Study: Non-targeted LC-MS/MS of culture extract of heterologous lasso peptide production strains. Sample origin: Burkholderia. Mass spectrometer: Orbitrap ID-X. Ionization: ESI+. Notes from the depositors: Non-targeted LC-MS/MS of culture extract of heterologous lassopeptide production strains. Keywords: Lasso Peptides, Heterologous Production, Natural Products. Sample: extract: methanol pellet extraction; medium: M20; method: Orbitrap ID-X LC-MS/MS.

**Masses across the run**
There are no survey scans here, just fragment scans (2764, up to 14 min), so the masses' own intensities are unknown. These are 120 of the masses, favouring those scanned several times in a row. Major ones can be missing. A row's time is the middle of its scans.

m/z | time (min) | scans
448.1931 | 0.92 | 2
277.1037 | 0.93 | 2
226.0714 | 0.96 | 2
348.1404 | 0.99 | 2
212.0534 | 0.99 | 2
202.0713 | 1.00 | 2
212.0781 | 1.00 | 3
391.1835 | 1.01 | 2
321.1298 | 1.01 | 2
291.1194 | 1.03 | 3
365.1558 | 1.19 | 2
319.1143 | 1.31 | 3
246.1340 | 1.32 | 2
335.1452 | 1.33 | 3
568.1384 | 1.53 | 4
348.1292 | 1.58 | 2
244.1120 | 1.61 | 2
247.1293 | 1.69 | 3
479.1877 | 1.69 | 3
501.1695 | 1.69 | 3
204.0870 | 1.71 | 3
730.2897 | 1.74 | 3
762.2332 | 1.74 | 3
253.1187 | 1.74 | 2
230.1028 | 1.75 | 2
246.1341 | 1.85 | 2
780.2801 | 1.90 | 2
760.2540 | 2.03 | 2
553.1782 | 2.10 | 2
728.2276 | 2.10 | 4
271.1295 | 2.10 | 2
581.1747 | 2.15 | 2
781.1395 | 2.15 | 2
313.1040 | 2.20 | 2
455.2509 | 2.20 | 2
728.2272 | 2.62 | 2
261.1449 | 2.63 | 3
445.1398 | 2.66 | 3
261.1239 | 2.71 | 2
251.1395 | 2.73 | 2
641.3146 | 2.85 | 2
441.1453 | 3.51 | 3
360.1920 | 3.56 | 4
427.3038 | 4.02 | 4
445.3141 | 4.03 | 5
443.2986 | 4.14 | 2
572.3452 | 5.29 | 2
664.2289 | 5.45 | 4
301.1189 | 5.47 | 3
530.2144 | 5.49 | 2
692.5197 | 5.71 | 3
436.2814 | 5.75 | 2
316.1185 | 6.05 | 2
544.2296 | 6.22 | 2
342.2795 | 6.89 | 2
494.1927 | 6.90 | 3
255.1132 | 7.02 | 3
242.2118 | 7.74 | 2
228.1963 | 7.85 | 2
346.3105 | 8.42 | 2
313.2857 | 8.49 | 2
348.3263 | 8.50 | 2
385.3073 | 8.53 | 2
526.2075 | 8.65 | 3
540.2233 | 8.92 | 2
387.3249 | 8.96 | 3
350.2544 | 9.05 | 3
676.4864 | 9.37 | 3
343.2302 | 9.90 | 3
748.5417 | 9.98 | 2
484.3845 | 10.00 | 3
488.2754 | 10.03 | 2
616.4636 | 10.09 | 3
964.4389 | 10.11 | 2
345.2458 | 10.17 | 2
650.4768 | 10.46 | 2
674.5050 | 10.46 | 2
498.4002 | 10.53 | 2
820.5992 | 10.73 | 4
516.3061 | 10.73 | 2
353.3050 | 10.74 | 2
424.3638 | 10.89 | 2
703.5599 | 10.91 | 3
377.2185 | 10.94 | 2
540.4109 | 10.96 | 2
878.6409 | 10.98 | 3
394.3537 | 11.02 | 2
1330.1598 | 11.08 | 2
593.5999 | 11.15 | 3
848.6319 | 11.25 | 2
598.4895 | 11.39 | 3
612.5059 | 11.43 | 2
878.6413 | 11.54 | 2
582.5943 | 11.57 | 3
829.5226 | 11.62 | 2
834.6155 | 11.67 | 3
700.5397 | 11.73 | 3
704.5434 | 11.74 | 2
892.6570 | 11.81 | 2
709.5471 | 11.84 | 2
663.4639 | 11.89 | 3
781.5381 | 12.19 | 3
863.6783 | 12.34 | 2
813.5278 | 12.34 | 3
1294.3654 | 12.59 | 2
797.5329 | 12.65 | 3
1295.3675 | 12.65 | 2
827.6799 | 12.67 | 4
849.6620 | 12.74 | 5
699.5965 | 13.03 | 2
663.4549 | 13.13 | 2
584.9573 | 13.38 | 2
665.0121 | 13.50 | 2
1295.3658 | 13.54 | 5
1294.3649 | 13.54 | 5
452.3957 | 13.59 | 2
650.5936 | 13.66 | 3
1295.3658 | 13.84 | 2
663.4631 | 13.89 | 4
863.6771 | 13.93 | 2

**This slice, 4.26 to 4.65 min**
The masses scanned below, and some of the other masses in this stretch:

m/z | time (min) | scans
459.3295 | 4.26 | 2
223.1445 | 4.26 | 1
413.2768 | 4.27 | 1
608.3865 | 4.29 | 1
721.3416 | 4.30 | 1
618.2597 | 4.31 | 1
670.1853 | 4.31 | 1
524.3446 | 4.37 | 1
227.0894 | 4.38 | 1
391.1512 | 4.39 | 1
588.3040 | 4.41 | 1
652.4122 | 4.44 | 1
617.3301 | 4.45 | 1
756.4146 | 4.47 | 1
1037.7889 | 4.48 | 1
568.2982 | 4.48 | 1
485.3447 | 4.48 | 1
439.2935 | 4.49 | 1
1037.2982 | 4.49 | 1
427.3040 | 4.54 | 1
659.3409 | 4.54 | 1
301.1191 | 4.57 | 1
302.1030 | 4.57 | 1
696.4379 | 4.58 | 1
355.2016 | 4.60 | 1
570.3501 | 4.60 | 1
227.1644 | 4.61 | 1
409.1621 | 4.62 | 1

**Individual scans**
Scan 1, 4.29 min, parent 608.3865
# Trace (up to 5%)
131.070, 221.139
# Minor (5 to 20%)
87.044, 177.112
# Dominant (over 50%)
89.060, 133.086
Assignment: Level 3: C26H54O14 | [M+NH4]+ | HO-PEG13-OH or isomer | OCCOCCOCCOCCOCCOCCOCCOCCOCCOCCOCCOCCOCCO.
Peak formulas, by exact mass: 221.139: C10H21O5+; 177.112: C8H17O4+; 133.086: C6H13O3+; 89.060: C4H9O2+; 87.044: C4H7O2+

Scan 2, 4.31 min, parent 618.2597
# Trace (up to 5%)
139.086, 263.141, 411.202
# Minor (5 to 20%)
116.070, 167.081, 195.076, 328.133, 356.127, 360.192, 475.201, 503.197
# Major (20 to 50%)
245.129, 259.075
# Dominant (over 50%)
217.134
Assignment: Likely formula C29H39N5O8S ([M+H]+, ion C29H40N5O8S+).
Peak formulas, by exact mass: 503.197: C24H31N4O6S+; 475.201: C23H31N4O5S+; 356.127: C15H22N3O5S+; 245.129: C14H17N2O2+; 217.134: C13H17N2O+; 195.076: C9H11N2O3+; 167.081: C8H11N2O2+; 116.070: C5H10NO2+
Ranked candidates for C29H39N5O8S [M+H]+: CS(=O)CCC(NC(=O)C1CCC(=O)N1)C(=O)N1CCCC1C(=O)NC(Cc1ccccc1)C(=O)N1CCCC1C(=O)O (in silico), p=0.12; none of these, p=0.88

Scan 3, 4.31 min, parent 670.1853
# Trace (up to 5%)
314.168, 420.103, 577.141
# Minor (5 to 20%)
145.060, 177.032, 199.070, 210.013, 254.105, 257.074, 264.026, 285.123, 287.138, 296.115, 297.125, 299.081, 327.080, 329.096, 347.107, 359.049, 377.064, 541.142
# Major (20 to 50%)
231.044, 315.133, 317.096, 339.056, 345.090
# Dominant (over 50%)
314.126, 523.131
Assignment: Precursor loses C5H7NO3 to 541.142. By mass alone: 145.060 C5H9N2O3+.

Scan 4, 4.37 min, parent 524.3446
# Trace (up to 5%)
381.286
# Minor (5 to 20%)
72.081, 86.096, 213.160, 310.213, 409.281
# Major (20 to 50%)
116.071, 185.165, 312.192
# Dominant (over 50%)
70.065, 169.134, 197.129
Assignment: Likely formula C26H45N5O6 ([M+H]+, ion C26H46N5O6+). Likely class: Polypeptides.
Peak formulas, by exact mass: 409.281: C21H37N4O4+; 381.286: C20H37N4O3+; 312.192: C15H26N3O4+; 310.213: C16H28N3O3+; 213.160: C11H21N2O2+; 197.129: C10H17N2O2+; 185.165: C10H21N2O+; 169.134: C9H17N2O+; 116.071: C5H10NO2+; 86.096: C5H12N+; 72.081: C4H10N+; 70.065: C4H8N+
Ranked candidates for C26H45N5O6 [M+H]+: CC(C)CC(NC(=O)C(N)C(C)C)C(=O)N1CCCC1C(=O)NC(C(=O)N1CCCC1C(=O)O)C(C)C, p=0.57; CCC(C)C(NC(=O)C(N)C(C)C)C(=O)N1CCCC1C(=O)NC(C(=O)N1CCCC1C(=O)O)C(C)C (in silico), p=0.03; none of these, p=0.40

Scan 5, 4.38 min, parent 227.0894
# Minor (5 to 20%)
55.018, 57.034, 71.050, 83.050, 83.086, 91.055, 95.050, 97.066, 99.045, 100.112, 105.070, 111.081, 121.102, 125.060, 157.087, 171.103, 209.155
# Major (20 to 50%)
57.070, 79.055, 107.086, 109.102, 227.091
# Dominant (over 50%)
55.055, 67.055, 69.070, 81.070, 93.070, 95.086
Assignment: Formula candidates: C15H15S+ 0.67; C9H16NaO5+ 0.09. Assuming C15H15S+: peaks explained: 107.086 C8H11+, 105.070 C8H9+, 95.086 C7H11+, 93.070 C7H9+, 91.055 C7H7+, 81.070 C6H9+, 79.055 C6H7+, 69.070 C5H9+, 67.055 C5H7+, 57.070 C4H9+, 55.055 C4H7+.

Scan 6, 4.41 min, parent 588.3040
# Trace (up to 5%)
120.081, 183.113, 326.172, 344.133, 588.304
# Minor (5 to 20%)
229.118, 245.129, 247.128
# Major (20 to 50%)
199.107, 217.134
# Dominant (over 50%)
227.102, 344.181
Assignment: Likely formula C29H41N5O8 ([M+H]+, ion C29H42N5O8+). Likely class: Polypeptides.
Peak formulas, by exact mass: 588.304: C29H42N5O8+ (precursor); 344.181: C15H26N3O6+; 344.133: C15H22NO8+; 247.128: C10H19N2O5+; 245.129: C14H17N2O2+; 229.118: C10H17N2O4+; 227.102: C10H15N2O4+; 217.134: C13H17N2O+; 199.107: C9H15N2O3+; 183.113: C9H15N2O2+
Ranked candidates for C29H41N5O8 [M+H]+: CC(C)C(NC(=O)C(CCC(=O)O)NC(=O)C1CCCN1C(=O)C(Cc1ccccc1)NC(=O)C1CCCN1)C(=O)O (in silico), p=0.18; CC(C)C(NC(=O)C(CCC(=O)O)NC(=O)C1CCCN1C(=O)C1CCCN1C(=O)C(N)Cc1ccccc1)C(=O)O (in silico), p=0.03; none of these, p=0.79

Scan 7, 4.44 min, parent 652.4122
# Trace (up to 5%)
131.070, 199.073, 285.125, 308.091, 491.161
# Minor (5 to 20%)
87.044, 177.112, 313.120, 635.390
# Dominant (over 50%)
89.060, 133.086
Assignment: Level 3: C28H58O15 | [M+NH4]+ | HO-PEG14-OH or isomer | C(COCCO)OCCOCCOCCOCCOCCOCCOCCOCCOCCOCCOCCOCCO.
Peak formulas, by exact mass: 177.112: C8H17O4+; 133.086: C6H13O3+; 131.070: C6H11O3+; 89.060: C4H9O2+; 87.044: C4H7O2+

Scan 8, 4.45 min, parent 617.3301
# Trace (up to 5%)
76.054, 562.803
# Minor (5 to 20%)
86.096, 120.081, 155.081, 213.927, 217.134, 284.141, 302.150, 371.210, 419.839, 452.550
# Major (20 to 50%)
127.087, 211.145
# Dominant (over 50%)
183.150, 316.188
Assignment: Likely formula C30H44N6O8 ([M+H]+, ion C30H45N6O8+). Likely class: Polypeptides.
Peak formulas, by exact mass: 302.150: C16H20N3O3+; 284.141: C18H20O3+•; 217.134: C13H17N2O+; 211.145: C11H19N2O2+; 183.150: C10H19N2O+; 155.081: C7H11N2O2+; 127.087: C6H11N2O+; 120.081: C8H10N+; 86.096: C5H12N+
Ranked candidates for C30H44N6O8 [M+H]+: CC(C)CC(NC(=O)C1CCCN1C(=O)C(Cc1ccccc1)NC(=O)C1CCCN1C(=O)CN)C(=O)NC(CO)C(=O)O (in silico), p=0.08; CCC(C)C(NC(=O)C1CCCN1C(=O)C(Cc1ccccc1)NC(=O)C1CCCN1C(=O)CN)C(=O)NC(CO)C(=O)O (in silico), p=0.08; none of these, p=0.84

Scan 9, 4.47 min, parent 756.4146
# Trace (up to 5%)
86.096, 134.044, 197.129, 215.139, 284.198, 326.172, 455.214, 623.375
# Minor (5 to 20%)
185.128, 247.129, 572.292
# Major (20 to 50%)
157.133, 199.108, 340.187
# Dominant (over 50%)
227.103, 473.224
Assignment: Likely formula C34H57N7O12 ([M+H]+, ion C34H58N7O12+).
Peak formulas, by exact mass: 572.292: C25H42N5O10+; 473.224: C20H33N4O9+; 247.129: C10H19N2O5+; 227.103: C10H15N2O4+; 199.108: C9H15N2O3+; 185.128: C9H17N2O2+; 157.133: C8H17N2O+; 134.044: C4H8NO4+; 86.096: C5H12N+

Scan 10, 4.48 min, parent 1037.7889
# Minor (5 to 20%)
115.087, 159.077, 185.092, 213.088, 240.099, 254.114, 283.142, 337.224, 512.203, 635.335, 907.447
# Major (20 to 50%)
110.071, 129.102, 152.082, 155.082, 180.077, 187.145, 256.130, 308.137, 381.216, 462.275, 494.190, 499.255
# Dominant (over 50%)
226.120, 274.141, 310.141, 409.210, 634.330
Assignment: By mass alone: 159.077 C6H11N2O3+, 155.082 C7H11N2O2+, 129.102 C6H13N2O+, 115.087 C5H11N2O+, 110.071 C5H8N3+.

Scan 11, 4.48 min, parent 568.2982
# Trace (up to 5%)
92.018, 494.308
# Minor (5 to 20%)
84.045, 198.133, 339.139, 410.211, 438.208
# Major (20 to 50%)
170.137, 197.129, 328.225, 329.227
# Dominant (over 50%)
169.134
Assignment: Likely formula C26H41N5O9 ([M+H]+, ion C26H42N5O9+). Likely class: Polypeptides. A better scan would help confirm this.
Peak formulas, by exact mass: 339.139: C12H23N2O9+; 197.129: C10H17N2O2+; 169.134: C9H17N2O+; 84.045: C4H6NO+
Ranked candidates for C26H41N5O9 [M+H]+: CC(C)CC(NC(=O)C(NC(=O)C1CCCN1C(=O)C(CCC(=O)O)NC(=O)C1CCC(=O)N1)C(C)C)C(=O)O (in silico), p=0.07; CCC(C)C(NC(=O)C(NC(=O)C1CCCN1C(=O)C(CCC(=O)O)NC(=O)C1CCC(=O)N1)C(C)C)C(=O)O (in silico), p=0.03; none of these, p=0.90

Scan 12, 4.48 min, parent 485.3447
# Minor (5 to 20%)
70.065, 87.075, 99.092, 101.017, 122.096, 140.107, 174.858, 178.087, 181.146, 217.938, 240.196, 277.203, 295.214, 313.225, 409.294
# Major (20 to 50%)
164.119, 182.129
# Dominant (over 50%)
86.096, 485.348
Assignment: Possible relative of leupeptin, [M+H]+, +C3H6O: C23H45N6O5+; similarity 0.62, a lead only. By mass alone: 140.107 C8H14NO+, 122.096 C8H12N+, 99.092 C5H11N2+, 86.096 C5H12N+, 70.065 C4H8N+.

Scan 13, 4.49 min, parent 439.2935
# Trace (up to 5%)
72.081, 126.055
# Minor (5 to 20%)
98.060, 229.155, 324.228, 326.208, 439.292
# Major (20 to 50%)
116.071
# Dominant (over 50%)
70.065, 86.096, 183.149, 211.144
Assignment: Likely formula C22H38N4O5 ([M+H]+, ion C22H39N4O5+). Likely class: Polypeptides.
Peak formulas, by exact mass: 439.292: C22H39N4O5+ (precursor); 326.208: C16H28N3O4+; 324.228: C17H30N3O3+; 229.155: C11H21N2O3+; 211.144: C11H19N2O2+; 183.149: C10H19N2O+; 116.071: C5H10NO2+; 98.060: C5H8NO+; 86.096: C5H12N+; 72.081: C4H10N+; 70.065: C4H8N+
Ranked candidates for C22H38N4O5 [M+H]+: CC(C)CC(N)C(=O)N1CCCC1C(=O)N1CCCC1C(=O)NC(CC(C)C)C(=O)O, p=0.04; CCC(C)C(NC(=O)C1CCCN1C(=O)C1CCCN1C(=O)C(N)CC(C)C)C(=O)O (in silico), p=0.04; CCC(C)C(N)C(=O)N1CCCC1C(=O)N1CCCC1C(=O)NC(C(=O)O)C(C)CC (in silico), p=0.03; CCC(C)C(N)C(=O)N1CCCC1C(=O)N1CCCC1C(=O)NC(CC(C)C)C(=O)O (in silico), p=0.03; none of these, p=0.86

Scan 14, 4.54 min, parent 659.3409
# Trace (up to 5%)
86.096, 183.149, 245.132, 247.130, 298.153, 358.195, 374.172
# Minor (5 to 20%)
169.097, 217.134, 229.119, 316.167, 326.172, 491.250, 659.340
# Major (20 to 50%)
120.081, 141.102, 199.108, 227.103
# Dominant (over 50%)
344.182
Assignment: Likely formula C32H46N6O9 ([M+H]+, ion C32H47N6O9+). Likely class: Carboxylic acids and derivatives.
Peak formulas, by exact mass: 659.340: C32H47N6O9+ (precursor); 491.250: C24H35N4O7+; 344.182: C15H26N3O6+; 326.172: C15H24N3O5+; 217.134: C13H17N2O+; 199.108: C9H15N2O3+; 169.097: C8H13N2O2+; 141.102: C7H13N2O+; 120.081: C8H10N+
Ranked candidates for C32H46N6O9 [M+H]+: CC(N)C(=O)N1CCCC1C(=O)NC(Cc1ccccc1)C(=O)N1CCCC1C(=O)NC(CCC(=O)O)C(=O)NC(C(=O)O)C(C)C (in silico), p=0.23; none of these, p=0.77

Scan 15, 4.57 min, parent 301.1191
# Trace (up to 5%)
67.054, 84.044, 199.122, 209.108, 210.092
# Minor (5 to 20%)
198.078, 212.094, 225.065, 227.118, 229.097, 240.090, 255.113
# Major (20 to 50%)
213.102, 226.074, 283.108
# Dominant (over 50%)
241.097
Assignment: Likely formula C16H16N2O4 ([M+H]+, ion C16H17N2O4+).
Peak formulas, by exact mass: 283.108: C16H15N2O3+; 255.113: C15H15N2O2+; 241.097: C14H13N2O2+; 240.090: C14H12N2O2+•; 229.097: C13H13N2O2+; 227.118: C14H15N2O+; 226.074: C13H10N2O2+•; 225.065: C13H9N2O2+; 213.102: C13H13N2O+; 67.054: C5H7+

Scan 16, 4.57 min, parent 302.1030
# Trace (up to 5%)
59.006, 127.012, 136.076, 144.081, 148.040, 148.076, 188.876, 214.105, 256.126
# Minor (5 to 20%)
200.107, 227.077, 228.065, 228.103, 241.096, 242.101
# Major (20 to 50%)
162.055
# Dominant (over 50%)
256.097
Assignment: Likely formula C16H15NO5 ([M+H]+, ion C16H16NO5+).
Peak formulas, by exact mass: 256.097: C15H14NO3+; 228.103: C14H14NO2+; 228.065: C13H10NO3+; 200.107: C13H14NO+; 162.055: C9H8NO2+; 148.076: C9H10NO+; 136.076: C8H10NO+

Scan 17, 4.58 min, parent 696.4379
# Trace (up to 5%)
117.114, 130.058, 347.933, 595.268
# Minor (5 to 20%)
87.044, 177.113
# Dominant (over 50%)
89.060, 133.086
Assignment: [M+NH4]+ of C30H62O16, probably HO-PEG15-OH, OCCOCCOCCOCCOCCOCCOCCOCCOCCOCCOCCOCCOCCOCCOCCO. Likely class: Organooxygen compounds.
Peak formulas, by exact mass: 177.113: C8H17O4+ (*CCOCCOCCOCCO); 133.086: C6H13O3+ (*CCOCCOCCO); 89.060: C4H9O2+ (*CCOCCO); 87.044: C4H7O2+
Ranked candidates for C30H62O16 [M+NH4]+: HO-PEG15-OH, OCCOCCOCCOCCOCCOCCOCCOCCOCCOCCOCCOCCOCCOCCOCCO, p=0.89; none of these, p=0.11

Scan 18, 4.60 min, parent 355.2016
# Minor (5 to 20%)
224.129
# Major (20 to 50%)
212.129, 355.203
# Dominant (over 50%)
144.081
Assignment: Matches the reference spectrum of Yohimbine. Formula C21H26N2O3, ion [M+H]+, structure COC(=O)C1C(O)CCC2CN3CCc4c([nH]c5ccccc45)C3CC21.
Peak formulas, by exact mass: 355.203: C21H27N2O3+ (precursor); 224.129: C12H18NO3+; 212.129: C11H18NO3+; 144.081: C10H10N+

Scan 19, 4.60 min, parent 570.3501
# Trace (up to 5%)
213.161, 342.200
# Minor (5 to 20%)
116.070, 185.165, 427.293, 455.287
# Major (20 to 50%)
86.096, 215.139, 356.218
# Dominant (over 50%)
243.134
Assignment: Likely formula C27H47N5O8 ([M+H]+, ion C27H48N5O8+).
Peak formulas, by exact mass: 455.287: C22H39N4O6+; 356.218: C17H30N3O5+; 243.134: C11H19N2O4+; 215.139: C10H19N2O3+; 185.165: C10H21N2O+; 116.070: C5H10NO2+; 86.096: C5H12N+

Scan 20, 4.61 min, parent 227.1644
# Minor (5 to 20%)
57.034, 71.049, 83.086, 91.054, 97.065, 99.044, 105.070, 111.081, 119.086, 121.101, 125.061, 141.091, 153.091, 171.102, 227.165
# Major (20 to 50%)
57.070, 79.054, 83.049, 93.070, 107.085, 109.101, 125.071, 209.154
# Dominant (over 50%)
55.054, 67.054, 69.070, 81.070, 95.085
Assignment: Likely formula C13H22O3 ([M+H]+, ion C13H23O3+).
Peak formulas, by exact mass: 227.165: C13H23O3+ (precursor); 209.154: C13H21O2+; 171.102: C9H15O3+; 153.091: C9H13O2+; 141.091: C8H13O2+; 125.061: C7H9O2+; 121.101: C9H13+; 119.086: C9H11+; 111.081: C7H11O+; 109.101: C8H13+; 107.085: C8H11+; 105.070: C8H9+; 99.044: C5H7O2+; 97.065: C6H9O+; 95.085: C7H11+; 93.070: C7H9+; 91.054: C7H7+; 83.086: C6H11+; 83.049: C5H7O+; 81.070: C6H9+; 79.054: C6H7+; 71.049: C4H7O+; 69.070: C5H9+; 67.054: C5H7+; 57.070: C4H9+; 57.034: C3H5O+; 55.054: C4H7+

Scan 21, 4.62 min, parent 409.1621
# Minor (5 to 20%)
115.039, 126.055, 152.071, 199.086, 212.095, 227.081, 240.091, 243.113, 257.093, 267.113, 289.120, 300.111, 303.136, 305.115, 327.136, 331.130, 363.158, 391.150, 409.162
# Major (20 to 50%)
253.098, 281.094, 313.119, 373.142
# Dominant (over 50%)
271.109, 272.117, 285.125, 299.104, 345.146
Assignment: Precursor loses H2O to 391.150, CH2O2 + H2O to 345.146. By mass alone: 152.071 C8H10NO2+, 126.055 C6H8NO2+, 115.039 C5H7O3+.

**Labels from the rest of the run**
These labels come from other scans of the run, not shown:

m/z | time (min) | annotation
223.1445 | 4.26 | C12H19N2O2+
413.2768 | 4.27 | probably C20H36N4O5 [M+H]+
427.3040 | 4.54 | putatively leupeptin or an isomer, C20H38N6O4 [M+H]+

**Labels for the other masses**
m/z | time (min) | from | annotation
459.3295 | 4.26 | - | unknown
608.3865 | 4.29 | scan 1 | tentatively HO-PEG13-OH or an isomer, C26H54O14 [M+NH4]+, usually a lab contaminant
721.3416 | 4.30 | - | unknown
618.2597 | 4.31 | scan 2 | probably C29H39N5O8S [M+H]+
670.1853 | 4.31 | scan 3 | unknown
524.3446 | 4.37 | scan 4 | probably C26H45N5O6 [M+H]+
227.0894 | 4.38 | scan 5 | unknown
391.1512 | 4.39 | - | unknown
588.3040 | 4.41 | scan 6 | probably C29H41N5O8 [M+H]+
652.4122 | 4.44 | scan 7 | tentatively HO-PEG14-OH or an isomer, C28H58O15 [M+NH4]+, usually a lab contaminant
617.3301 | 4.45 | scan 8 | probably C30H44N6O8 [M+H]+
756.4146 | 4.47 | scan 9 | probably C34H57N7O12 [M+H]+
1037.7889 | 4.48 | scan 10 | unknown
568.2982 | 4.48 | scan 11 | probably C26H41N5O9 [M+H]+
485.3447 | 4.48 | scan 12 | unknown
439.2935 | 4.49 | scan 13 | probably C22H38N4O5 [M+H]+
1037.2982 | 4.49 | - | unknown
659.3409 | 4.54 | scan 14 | probably C32H46N6O9 [M+H]+
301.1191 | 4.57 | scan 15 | probably C16H16N2O4 [M+H]+
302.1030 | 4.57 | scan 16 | probably C16H15NO5 [M+H]+
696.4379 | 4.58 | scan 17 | likely HO-PEG15-OH, C30H62O16 [M+NH4]+, usually a lab contaminant
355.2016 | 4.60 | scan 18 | putatively Yohimbine, C21H26N2O3 [M+H]+
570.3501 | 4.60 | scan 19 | probably C27H47N5O8 [M+H]+
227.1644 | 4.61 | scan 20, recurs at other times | probably C13H22O3 [M+H]+ (perhaps background, or a peak's tail)
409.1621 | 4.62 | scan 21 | unknown